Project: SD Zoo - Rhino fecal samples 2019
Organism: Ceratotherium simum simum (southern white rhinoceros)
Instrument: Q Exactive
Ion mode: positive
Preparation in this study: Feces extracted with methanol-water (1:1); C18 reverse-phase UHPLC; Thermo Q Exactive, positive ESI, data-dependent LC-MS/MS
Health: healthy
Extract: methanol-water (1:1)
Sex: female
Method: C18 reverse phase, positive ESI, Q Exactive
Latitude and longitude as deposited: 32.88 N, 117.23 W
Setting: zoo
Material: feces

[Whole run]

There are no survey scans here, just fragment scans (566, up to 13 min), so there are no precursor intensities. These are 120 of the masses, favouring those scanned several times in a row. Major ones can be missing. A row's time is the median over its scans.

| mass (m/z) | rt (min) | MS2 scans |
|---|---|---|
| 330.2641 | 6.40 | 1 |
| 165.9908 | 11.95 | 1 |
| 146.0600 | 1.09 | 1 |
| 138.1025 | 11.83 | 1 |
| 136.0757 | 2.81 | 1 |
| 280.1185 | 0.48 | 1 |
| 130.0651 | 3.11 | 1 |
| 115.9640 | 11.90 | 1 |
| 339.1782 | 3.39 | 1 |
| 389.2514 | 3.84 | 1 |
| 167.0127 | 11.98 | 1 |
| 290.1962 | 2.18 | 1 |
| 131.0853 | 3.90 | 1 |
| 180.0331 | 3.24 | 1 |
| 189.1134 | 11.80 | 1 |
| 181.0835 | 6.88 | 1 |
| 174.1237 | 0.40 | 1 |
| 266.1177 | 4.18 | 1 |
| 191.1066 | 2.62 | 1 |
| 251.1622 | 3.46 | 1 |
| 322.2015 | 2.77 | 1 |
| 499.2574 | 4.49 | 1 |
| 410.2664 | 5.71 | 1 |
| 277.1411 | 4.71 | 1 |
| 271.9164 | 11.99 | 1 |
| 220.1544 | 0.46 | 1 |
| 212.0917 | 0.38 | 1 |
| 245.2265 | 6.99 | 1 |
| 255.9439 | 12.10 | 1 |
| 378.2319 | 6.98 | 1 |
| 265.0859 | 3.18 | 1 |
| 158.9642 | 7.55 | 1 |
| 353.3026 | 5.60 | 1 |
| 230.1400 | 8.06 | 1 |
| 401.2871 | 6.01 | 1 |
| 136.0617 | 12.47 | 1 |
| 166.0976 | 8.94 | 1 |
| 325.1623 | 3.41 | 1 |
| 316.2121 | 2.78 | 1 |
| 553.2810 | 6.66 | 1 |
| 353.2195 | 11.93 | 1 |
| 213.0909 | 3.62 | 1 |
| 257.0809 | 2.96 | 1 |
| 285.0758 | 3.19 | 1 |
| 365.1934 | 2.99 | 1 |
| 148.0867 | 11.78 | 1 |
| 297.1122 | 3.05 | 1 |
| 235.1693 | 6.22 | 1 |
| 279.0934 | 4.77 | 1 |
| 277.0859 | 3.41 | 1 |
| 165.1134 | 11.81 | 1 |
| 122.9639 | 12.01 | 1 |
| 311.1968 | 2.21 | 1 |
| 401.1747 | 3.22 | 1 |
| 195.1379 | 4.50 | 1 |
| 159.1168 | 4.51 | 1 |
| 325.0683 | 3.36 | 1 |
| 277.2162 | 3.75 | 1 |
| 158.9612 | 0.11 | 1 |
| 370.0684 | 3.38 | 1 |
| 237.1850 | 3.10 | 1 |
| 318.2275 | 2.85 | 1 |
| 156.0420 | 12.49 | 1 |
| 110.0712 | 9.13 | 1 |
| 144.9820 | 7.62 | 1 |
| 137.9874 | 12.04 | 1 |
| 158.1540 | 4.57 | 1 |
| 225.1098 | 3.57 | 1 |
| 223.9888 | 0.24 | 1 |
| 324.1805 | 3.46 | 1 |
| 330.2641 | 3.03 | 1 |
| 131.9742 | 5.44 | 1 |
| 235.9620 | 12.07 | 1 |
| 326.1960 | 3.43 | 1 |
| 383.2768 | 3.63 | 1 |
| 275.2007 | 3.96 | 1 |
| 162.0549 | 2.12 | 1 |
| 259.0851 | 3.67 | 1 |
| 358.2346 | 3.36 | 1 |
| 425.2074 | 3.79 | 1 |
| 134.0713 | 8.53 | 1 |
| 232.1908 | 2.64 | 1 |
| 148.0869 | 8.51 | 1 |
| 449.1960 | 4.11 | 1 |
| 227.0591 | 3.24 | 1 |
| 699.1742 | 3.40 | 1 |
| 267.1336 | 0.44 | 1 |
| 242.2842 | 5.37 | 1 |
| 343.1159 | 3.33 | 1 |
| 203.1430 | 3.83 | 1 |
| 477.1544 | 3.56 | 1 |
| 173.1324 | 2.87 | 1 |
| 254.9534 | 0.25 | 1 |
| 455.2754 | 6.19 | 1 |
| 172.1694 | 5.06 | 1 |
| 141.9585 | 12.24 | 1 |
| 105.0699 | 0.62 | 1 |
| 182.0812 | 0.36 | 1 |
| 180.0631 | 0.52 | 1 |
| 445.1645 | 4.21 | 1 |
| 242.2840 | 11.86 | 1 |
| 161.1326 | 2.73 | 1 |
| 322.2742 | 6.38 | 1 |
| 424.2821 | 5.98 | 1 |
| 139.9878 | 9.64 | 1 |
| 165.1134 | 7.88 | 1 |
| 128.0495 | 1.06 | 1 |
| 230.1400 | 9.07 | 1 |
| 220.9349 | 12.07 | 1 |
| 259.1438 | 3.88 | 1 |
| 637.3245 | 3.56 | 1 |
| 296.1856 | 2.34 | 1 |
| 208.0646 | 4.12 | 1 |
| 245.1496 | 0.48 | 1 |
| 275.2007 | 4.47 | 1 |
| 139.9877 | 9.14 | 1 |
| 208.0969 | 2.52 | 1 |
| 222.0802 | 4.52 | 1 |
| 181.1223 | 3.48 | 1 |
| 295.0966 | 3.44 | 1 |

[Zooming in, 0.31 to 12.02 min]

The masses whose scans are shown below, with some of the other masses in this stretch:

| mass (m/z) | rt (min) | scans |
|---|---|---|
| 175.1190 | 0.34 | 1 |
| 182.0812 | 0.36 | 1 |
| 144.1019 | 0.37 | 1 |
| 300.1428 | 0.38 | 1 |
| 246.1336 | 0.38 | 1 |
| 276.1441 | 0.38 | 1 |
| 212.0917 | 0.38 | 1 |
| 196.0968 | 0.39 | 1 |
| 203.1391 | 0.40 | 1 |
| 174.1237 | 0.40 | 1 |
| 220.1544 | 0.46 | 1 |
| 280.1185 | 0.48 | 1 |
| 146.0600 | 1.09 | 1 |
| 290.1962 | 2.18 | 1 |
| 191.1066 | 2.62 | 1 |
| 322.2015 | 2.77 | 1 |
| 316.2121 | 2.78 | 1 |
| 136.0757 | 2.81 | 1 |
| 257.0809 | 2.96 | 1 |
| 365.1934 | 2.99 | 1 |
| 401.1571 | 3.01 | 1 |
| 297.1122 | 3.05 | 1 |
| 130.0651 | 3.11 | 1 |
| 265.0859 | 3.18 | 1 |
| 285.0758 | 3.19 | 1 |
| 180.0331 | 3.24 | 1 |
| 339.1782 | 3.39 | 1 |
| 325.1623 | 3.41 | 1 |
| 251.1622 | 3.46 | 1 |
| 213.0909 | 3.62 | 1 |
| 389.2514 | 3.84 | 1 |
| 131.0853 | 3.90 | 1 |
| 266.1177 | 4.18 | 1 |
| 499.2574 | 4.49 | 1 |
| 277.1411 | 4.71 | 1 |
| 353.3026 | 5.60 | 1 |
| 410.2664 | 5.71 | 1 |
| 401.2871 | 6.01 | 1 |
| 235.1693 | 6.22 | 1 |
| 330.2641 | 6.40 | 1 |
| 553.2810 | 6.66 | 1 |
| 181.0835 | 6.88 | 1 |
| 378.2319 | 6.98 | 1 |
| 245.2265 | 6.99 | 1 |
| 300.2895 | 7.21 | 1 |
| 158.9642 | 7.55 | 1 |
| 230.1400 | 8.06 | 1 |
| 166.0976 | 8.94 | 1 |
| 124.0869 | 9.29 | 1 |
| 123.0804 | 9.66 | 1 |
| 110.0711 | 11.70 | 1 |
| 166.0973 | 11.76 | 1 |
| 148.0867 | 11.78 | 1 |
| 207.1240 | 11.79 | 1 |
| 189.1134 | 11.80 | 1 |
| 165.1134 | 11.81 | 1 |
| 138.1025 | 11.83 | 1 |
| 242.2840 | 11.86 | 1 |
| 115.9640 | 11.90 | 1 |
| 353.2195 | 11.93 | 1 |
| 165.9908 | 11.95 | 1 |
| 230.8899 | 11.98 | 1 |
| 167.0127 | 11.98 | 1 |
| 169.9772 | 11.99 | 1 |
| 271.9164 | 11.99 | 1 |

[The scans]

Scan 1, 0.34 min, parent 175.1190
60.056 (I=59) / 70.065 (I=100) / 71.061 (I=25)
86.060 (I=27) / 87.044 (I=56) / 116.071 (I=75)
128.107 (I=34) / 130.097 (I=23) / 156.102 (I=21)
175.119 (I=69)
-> [M+H]+ of C6H14N4O2, probably Arginine, NC(N)=NCCCC(N)C(=O)O. Class: Carboxylic acids and derivatives.
Peak assignments: 175.119 = C6H15N4O2+ precursor; 130.097 = C5H12N3O+ loss of CH3NO; 116.071 = C5H10NO2+ from *CCCC(N)C(=O)O; 87.044 = C4H7O2+ loss of C2H8N4; 86.060 = C4H8NO+ loss of C2H7N3O; 71.061 = C3H7N2+ loss of C3H8N2O2; 70.065 = C4H8N+ loss of C2H7N3O2
Structure candidates for C6H14N4O2 [M+H]+, most likely first: Arginine, NC(N)=NCCCC(N)C(=O)O (0.80); not listed (0.20)

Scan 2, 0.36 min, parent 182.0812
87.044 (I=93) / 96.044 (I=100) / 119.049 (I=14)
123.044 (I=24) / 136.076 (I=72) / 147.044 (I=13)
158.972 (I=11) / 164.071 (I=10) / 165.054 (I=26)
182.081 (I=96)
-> Composition C9H12NO3+; not identified further. Class: Carboxylic acids and derivatives.
Peak assignments: 182.081 = C9H12NO3+ precursor; 165.054 = C9H9O3+ loss of NH3; 164.071 = C9H10NO2+ loss of H2O; 147.044 = C9H7O2+ loss of H2O + NH3; 136.076 = C8H10NO+ loss of CH2O2; 123.044 = C7H7O2+ loss of C2H5NO; 119.049 = C8H7O+ loss of CH5NO2; 96.044 = C5H6NO+ loss of C4H6O2; 87.044 = C4H7O2+ loss of C5H5NO

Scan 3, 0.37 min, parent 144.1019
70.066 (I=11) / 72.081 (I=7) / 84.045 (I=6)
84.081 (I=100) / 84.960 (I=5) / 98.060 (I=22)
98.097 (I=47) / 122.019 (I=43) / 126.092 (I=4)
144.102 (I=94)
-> Composition C7H14NO2+; not identified further.
Peak assignments: 144.102 = C7H14NO2+ precursor; 126.092 = C7H12NO+ loss of H2O; 98.097 = C6H12N+ loss of CH2O2; 98.060 = C5H8NO+ loss of C2H6O; 84.081 = C5H10N+ loss of C2H4O2; 84.045 = C4H6NO+ loss of C3H8O; 72.081 = C4H10N+ loss of C3H4O2; 70.066 = C4H8N+ loss of C3H6O2

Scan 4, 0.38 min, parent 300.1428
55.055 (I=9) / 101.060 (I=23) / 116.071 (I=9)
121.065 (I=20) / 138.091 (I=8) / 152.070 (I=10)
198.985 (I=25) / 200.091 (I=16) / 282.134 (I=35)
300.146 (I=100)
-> Small ions: 152.070 C8H10NO2+, 138.091 C8H12NO+, 121.065 C8H9O+, 116.071 C5H10NO2+, 101.060 C5H9O2+, 55.055 C4H7+.

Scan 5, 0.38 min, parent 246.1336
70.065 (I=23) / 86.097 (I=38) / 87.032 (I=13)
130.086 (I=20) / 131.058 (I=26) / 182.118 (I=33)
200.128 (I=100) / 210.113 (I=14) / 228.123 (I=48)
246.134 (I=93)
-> Composition C11H20NO5+; not identified further. Class: Carboxylic acids and derivatives.
Peak assignments: 246.134 = C11H20NO5+ precursor; 228.123 = C11H18NO4+ loss of H2O; 210.113 = C11H16NO3+ loss of 2 H2O; 200.128 = C10H18NO3+ loss of CH2O2; 182.118 = C10H16NO2+ loss of CH2O2 + H2O; 130.086 = C6H12NO2+ loss of C5H8O3; 86.097 = C5H12N+ loss of C6H8O5; 70.065 = C4H8N+ loss of C7H12O5

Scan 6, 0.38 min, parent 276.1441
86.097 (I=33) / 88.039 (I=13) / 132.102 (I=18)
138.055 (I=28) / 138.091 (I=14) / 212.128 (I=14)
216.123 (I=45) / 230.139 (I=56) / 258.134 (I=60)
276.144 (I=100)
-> Composition C12H22NO6+; not identified further. Class: Carboxylic acids and derivatives.
Peak assignments: 276.144 = C12H22NO6+ precursor; 258.134 = C12H20NO5+ loss of H2O; 230.139 = C11H20NO4+ loss of CH2O2; 216.123 = C10H18NO4+ loss of C2H4O2; 212.128 = C11H18NO3+ loss of CH2O2 + H2O; 138.091 = C8H12NO+ loss of C4H10O5; 138.055 = C7H8NO2+; 132.102 = C6H14NO2+ loss of C6H8O4; 88.039 = C3H6NO2+ loss of C9H16O4; 86.097 = C5H12N+ loss of C7H10O6
Structure candidates for C12H23NO7 [M+H-H2O]+, most likely first: CC(C)CC(NC(C=O)C(O)C(O)C(O)CO)C(=O)O (0.25); CC(C)CC(NCC(=O)C(O)C(O)C(O)CO)C(=O)O (0.06); not listed (0.69)

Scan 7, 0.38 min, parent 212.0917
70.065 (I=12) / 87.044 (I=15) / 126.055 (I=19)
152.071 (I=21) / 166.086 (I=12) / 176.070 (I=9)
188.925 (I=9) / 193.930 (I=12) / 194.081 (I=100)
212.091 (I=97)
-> Ion C10H14NO4+, likely [M+H]+ of C10H13NO4; structure open.
Peak assignments: 212.091 = C10H14NO4+ precursor; 194.081 = C10H12NO3+ loss of H2O; 176.070 = C10H10NO2+ loss of 2 H2O; 166.086 = C9H12NO2+ loss of CH2O2; 152.071 = C8H10NO2+ loss of C2H4O2; 126.055 = C6H8NO2+ loss of C4H6O2; 87.044 = C4H7O2+ loss of C6H7NO2; 70.065 = C4H8N+ loss of C6H6O4
Structure candidates for C10H13NO4 [M+H]+, most likely first: 4-[2-formyl-5-(hydroxymethyl)pyrrol-1-yl]butanoic acid, O=Cc1ccc(CO)n1CCCC(=O)O (0.31); not listed (0.69)

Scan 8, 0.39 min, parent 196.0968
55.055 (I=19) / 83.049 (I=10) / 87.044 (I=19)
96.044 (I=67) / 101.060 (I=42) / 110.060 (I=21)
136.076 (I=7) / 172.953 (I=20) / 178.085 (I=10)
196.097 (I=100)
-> Composition C10H14NO3+; not identified further.
Peak assignments: 196.097 = C10H14NO3+ precursor; 178.085 = C10H12NO2+ loss of H2O; 136.076 = C8H10NO+ loss of C2H4O2; 110.060 = C6H8NO+ loss of C4H6O2; 101.060 = C5H9O2+ loss of C5H5NO; 96.044 = C5H6NO+ loss of C5H8O2; 87.044 = C4H7O2+ loss of C6H7NO; 83.049 = C5H7O+ loss of C5H7NO2; 55.055 = C4H7+ loss of C6H7NO3

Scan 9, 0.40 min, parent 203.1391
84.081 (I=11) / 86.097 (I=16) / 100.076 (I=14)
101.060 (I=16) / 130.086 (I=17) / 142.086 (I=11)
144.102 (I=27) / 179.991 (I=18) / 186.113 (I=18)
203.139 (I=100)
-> Composition C9H19N2O3+; not identified further.
Peak assignments: 203.139 = C9H19N2O3+ precursor; 186.113 = C9H16NO3+ loss of NH3; 144.102 = C7H14NO2+ loss of C2H5NO; 142.086 = C7H12NO2+ loss of C2H7NO; 130.086 = C6H12NO2+ loss of C3H7NO; 101.060 = C5H9O2+ loss of C4H10N2O; 100.076 = C5H10NO+ loss of C4H9NO2; 86.097 = C5H12N+ loss of C4H7NO3; 84.081 = C5H10N+ loss of C4H9NO3
Structure candidates for C9H18N2O3 [M+H]+, most likely first: 4-(5-aminopentanoylamino)butanoic acid, NCCCCC(=O)NCCCC(=O)O (0.16); 2-[(4-amino-4-oxobutan-2-yl)amino]-3-methylbutanoic acid, CC(CC(N)=O)NC(C(=O)O)C(C)C (0.05); not listed (0.79)

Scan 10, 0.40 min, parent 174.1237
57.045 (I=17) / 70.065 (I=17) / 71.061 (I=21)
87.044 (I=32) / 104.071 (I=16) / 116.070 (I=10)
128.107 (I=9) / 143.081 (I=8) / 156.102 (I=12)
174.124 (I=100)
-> Ion C7H16N3O2+, likely [M+H]+ of C7H15N3O2; structure open. Class: Carboxylic acids and derivatives.
Peak assignments: 174.124 = C7H16N3O2+ precursor; 143.081 = C6H11N2O2+ loss of CH5N; 116.070 = C5H10NO2+ loss of C2H6N2; 104.071 = C4H10NO2+ loss of C3H6N2; 87.044 = C4H7O2+ loss of C3H9N3; 71.061 = C3H7N2+ loss of C4H9NO2; 70.065 = C4H8N+ loss of C3H8N2O2; 57.045 = C2H5N2+ loss of C5H11NO2
Structure candidates for C7H15N3O2 [M+H]+, most likely first: CN=C(NC)NCCCC(=O)O (in silico) (0.21); not listed (0.79)

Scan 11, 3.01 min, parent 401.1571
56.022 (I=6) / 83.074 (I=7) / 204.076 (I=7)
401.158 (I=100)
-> Best ion formula, uncertain: C20H26NaO7+. This scan alone may not settle the call.

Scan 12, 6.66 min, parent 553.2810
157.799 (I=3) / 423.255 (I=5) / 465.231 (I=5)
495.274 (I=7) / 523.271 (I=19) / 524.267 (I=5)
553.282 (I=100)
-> Precursor loses CH2O to 523.271. Candidate ion formulas, none certain: C33H37N4O4+, score 0.14.

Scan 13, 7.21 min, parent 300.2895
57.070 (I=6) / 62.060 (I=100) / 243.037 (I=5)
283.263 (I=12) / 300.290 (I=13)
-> Likely Palmitoylethanolamide, CCCCCCCCCCCCCCCC(=O)NCCO or a close isomer (C18H37NO2, [M+H]+).
Peak assignments: 300.290 = C18H38NO2+ precursor; 283.263 = C18H35O2+ loss of NH3; 62.060 = C2H8NO+; 57.070 = C4H9+
Structure candidates for C18H37NO2 [M+H]+, most likely first: Palmitoylethanolamide, CCCCCCCCCCCCCCCC(=O)NCCO (0.21); not listed (0.79)

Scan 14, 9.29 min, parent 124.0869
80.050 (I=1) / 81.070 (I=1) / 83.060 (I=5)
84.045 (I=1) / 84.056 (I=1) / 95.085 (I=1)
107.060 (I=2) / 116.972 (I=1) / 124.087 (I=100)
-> Composition C6H10N3+; not identified further. Class: Diazines.
Peak assignments: 124.087 = C6H10N3+ precursor; 107.060 = C6H7N2+ loss of NH3; 84.056 = C3H6N3+ loss of C3H4; 83.060 = C4H7N2+ loss of C2H3N; 80.050 = C5H6N+ loss of CH4N2

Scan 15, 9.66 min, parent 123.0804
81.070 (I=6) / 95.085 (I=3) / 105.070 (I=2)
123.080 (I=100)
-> Ion C8H11O+, likely [M+H]+ of C8H10O; structure open.
Peak assignments: 123.080 = C8H11O+ precursor; 105.070 = C8H9+ loss of H2O; 95.085 = C7H11+ loss of CO; 81.070 = C6H9+ loss of C2H2O
Structure candidates for C8H10O [M+H]+, most likely first: 2-Phenylethanol, OCCc1ccccc1 (0.14); not listed (0.86)

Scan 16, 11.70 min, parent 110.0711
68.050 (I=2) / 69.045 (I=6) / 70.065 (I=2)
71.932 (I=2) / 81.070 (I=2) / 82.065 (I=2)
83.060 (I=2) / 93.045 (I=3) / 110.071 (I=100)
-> Composition C5H8N3+; not identified further.
Peak assignments: 110.071 = C5H8N3+ precursor; 93.045 = C5H5N2+ loss of NH3; 83.060 = C4H7N2+ loss of HCN; 70.065 = C4H8N+ loss of CN2; 69.045 = C3H5N2+ loss of C2H3N; 68.050 = C4H6N+ loss of CH2N2

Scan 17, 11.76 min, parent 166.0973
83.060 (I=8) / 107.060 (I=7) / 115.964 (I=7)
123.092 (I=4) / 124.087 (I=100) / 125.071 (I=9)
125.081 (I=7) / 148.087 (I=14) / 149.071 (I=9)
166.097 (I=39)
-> Composition C8H12N3O+; not identified further.
Peak assignments: 166.097 = C8H12N3O+ precursor; 149.071 = C8H9N2O+ loss of NH3; 148.087 = C8H10N3+ loss of H2O; 125.071 = C6H9N2O+ loss of C2H3N; 124.087 = C6H10N3+ loss of C2H2O; 123.092 = C7H11N2+ loss of HNCO; 107.060 = C6H7N2+ loss of C2H5NO; 83.060 = C4H7N2+ loss of C4H5NO

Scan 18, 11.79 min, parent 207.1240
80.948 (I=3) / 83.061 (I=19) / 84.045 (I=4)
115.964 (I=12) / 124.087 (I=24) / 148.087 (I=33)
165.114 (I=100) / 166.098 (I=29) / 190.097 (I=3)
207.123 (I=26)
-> Composition C10H15N4O+; not identified further.
Peak assignments: 207.123 = C10H15N4O+ precursor; 166.098 = C8H12N3O+ loss of C2H3N; 165.114 = C8H13N4+ loss of C2H2O; 148.087 = C8H10N3+ loss of C2H5NO; 124.087 = C6H10N3+ loss of C4H5NO; 83.061 = C4H7N2+ loss of C6H8N2O

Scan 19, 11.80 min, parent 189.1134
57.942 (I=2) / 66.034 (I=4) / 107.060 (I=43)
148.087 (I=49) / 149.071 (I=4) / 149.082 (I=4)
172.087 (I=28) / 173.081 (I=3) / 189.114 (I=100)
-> Composition C10H13N4+; not identified further.
Peak assignments: 189.114 = C10H13N4+ precursor; 173.081 = C9H9N4+ loss of CH4; 172.087 = C10H10N3+ loss of NH3; 149.082 = C7H9N4+ loss of C3H4; 148.087 = C8H10N3+ loss of C2H3N; 107.060 = C6H7N2+ loss of C4H6N2; 66.034 = C4H4N+ loss of C6H9N3

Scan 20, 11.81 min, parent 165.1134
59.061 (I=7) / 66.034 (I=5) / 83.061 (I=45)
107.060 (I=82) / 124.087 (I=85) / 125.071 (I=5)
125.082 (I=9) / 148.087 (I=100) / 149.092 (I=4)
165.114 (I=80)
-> Composition C8H13N4+; not identified further.
Peak assignments: 165.114 = C8H13N4+ precursor; 148.087 = C8H10N3+ loss of NH3; 125.082 = C5H9N4+ loss of C3H4; 124.087 = C6H10N3+ loss of C2H3N; 107.060 = C6H7N2+ loss of C2H6N2; 83.061 = C4H7N2+ loss of C4H6N2; 66.034 = C4H4N+ loss of C4H9N3; 59.061 = C2H7N2+ loss of C6H6N2

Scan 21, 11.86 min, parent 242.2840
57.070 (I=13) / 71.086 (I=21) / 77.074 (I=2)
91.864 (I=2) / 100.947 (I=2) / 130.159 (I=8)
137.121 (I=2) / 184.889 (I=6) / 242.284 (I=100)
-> Composition C16H36N+; not identified further. Class: Organonitrogen compounds.
Peak assignments: 242.284 = C16H36N+ precursor; 130.159 = C8H20N+ loss of C8H16; 71.086 = C5H11+ loss of C11H25N; 57.070 = C4H9+ loss of C12H27N

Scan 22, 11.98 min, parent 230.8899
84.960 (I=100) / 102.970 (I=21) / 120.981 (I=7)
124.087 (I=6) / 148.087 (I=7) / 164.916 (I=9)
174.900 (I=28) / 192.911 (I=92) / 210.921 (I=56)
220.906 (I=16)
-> Likely inorganic or metal-containing ion.

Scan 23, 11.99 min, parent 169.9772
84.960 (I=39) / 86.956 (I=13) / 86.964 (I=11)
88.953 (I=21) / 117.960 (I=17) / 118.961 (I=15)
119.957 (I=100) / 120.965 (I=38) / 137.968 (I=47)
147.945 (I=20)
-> Likely inorganic or metal-containing ion.

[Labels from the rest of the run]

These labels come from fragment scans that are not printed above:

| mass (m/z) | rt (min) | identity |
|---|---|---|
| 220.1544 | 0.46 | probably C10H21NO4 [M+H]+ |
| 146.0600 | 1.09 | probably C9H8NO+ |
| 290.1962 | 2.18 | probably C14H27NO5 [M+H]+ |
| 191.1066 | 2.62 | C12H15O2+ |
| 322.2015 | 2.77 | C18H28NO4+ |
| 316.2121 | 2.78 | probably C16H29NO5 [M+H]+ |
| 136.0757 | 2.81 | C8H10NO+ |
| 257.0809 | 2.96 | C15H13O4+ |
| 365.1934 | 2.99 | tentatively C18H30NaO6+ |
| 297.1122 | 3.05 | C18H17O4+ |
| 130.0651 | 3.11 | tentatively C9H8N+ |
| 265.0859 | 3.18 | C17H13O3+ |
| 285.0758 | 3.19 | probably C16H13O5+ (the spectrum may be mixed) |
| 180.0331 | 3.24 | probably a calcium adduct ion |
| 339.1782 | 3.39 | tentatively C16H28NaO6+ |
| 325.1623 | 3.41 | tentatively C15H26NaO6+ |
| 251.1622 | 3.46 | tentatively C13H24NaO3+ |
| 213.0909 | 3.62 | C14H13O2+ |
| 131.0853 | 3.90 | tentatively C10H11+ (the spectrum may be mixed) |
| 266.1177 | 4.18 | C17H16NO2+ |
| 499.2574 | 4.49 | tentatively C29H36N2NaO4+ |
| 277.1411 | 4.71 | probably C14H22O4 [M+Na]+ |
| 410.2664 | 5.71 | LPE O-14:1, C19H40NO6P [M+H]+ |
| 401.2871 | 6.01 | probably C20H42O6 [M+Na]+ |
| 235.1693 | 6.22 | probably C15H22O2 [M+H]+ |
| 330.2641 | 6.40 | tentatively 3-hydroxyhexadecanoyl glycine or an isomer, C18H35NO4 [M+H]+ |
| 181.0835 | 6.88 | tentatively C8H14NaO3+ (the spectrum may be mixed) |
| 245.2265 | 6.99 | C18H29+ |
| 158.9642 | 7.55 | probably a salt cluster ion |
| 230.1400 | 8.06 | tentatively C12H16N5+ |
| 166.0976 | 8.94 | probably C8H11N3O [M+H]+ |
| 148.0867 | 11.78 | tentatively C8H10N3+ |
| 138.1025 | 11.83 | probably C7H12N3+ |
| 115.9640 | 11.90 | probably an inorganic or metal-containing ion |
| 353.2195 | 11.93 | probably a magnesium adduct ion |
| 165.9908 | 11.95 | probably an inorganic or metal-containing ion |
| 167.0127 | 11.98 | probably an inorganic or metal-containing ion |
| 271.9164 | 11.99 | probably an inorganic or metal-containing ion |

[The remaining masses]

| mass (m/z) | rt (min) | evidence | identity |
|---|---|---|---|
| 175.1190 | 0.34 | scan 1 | likely Arginine, C6H14N4O2 [M+H]+ |
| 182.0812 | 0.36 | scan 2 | C9H12NO3+ |
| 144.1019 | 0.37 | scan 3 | C7H14NO2+ |
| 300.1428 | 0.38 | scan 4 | unknown |
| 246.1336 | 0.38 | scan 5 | C11H20NO5+ |
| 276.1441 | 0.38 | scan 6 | C12H22NO6+ |
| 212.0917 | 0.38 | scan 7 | probably C10H13NO4 [M+H]+ |
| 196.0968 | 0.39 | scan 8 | C10H14NO3+ |
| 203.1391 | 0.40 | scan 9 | C9H19N2O3+ |
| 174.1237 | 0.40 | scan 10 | probably C7H15N3O2 [M+H]+ |
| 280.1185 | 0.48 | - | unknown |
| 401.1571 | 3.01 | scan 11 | tentatively C20H26NaO7+ |
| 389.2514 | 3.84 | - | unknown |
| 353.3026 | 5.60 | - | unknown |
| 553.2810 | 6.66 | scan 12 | unknown |
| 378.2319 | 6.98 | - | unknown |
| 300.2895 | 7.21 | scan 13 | likely Palmitoylethanolamide or an isomer, C18H37NO2 [M+H]+ |
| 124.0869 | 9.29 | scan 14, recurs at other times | C6H10N3+ (perhaps background, or a peak's tail) |
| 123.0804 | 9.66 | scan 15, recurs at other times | probably C8H10O [M+H]+ (perhaps background, or a peak's tail) |
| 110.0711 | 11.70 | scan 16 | C5H8N3+ |
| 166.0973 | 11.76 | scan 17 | C8H12N3O+ |
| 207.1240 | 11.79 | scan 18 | C10H15N4O+ |
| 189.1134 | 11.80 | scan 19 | C10H13N4+ |
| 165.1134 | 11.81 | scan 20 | C8H13N4+ |
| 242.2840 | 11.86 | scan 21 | C16H36N+ |
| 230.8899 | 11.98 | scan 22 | probably an inorganic or metal-containing ion |
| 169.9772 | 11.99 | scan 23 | probably an inorganic or metal-containing ion |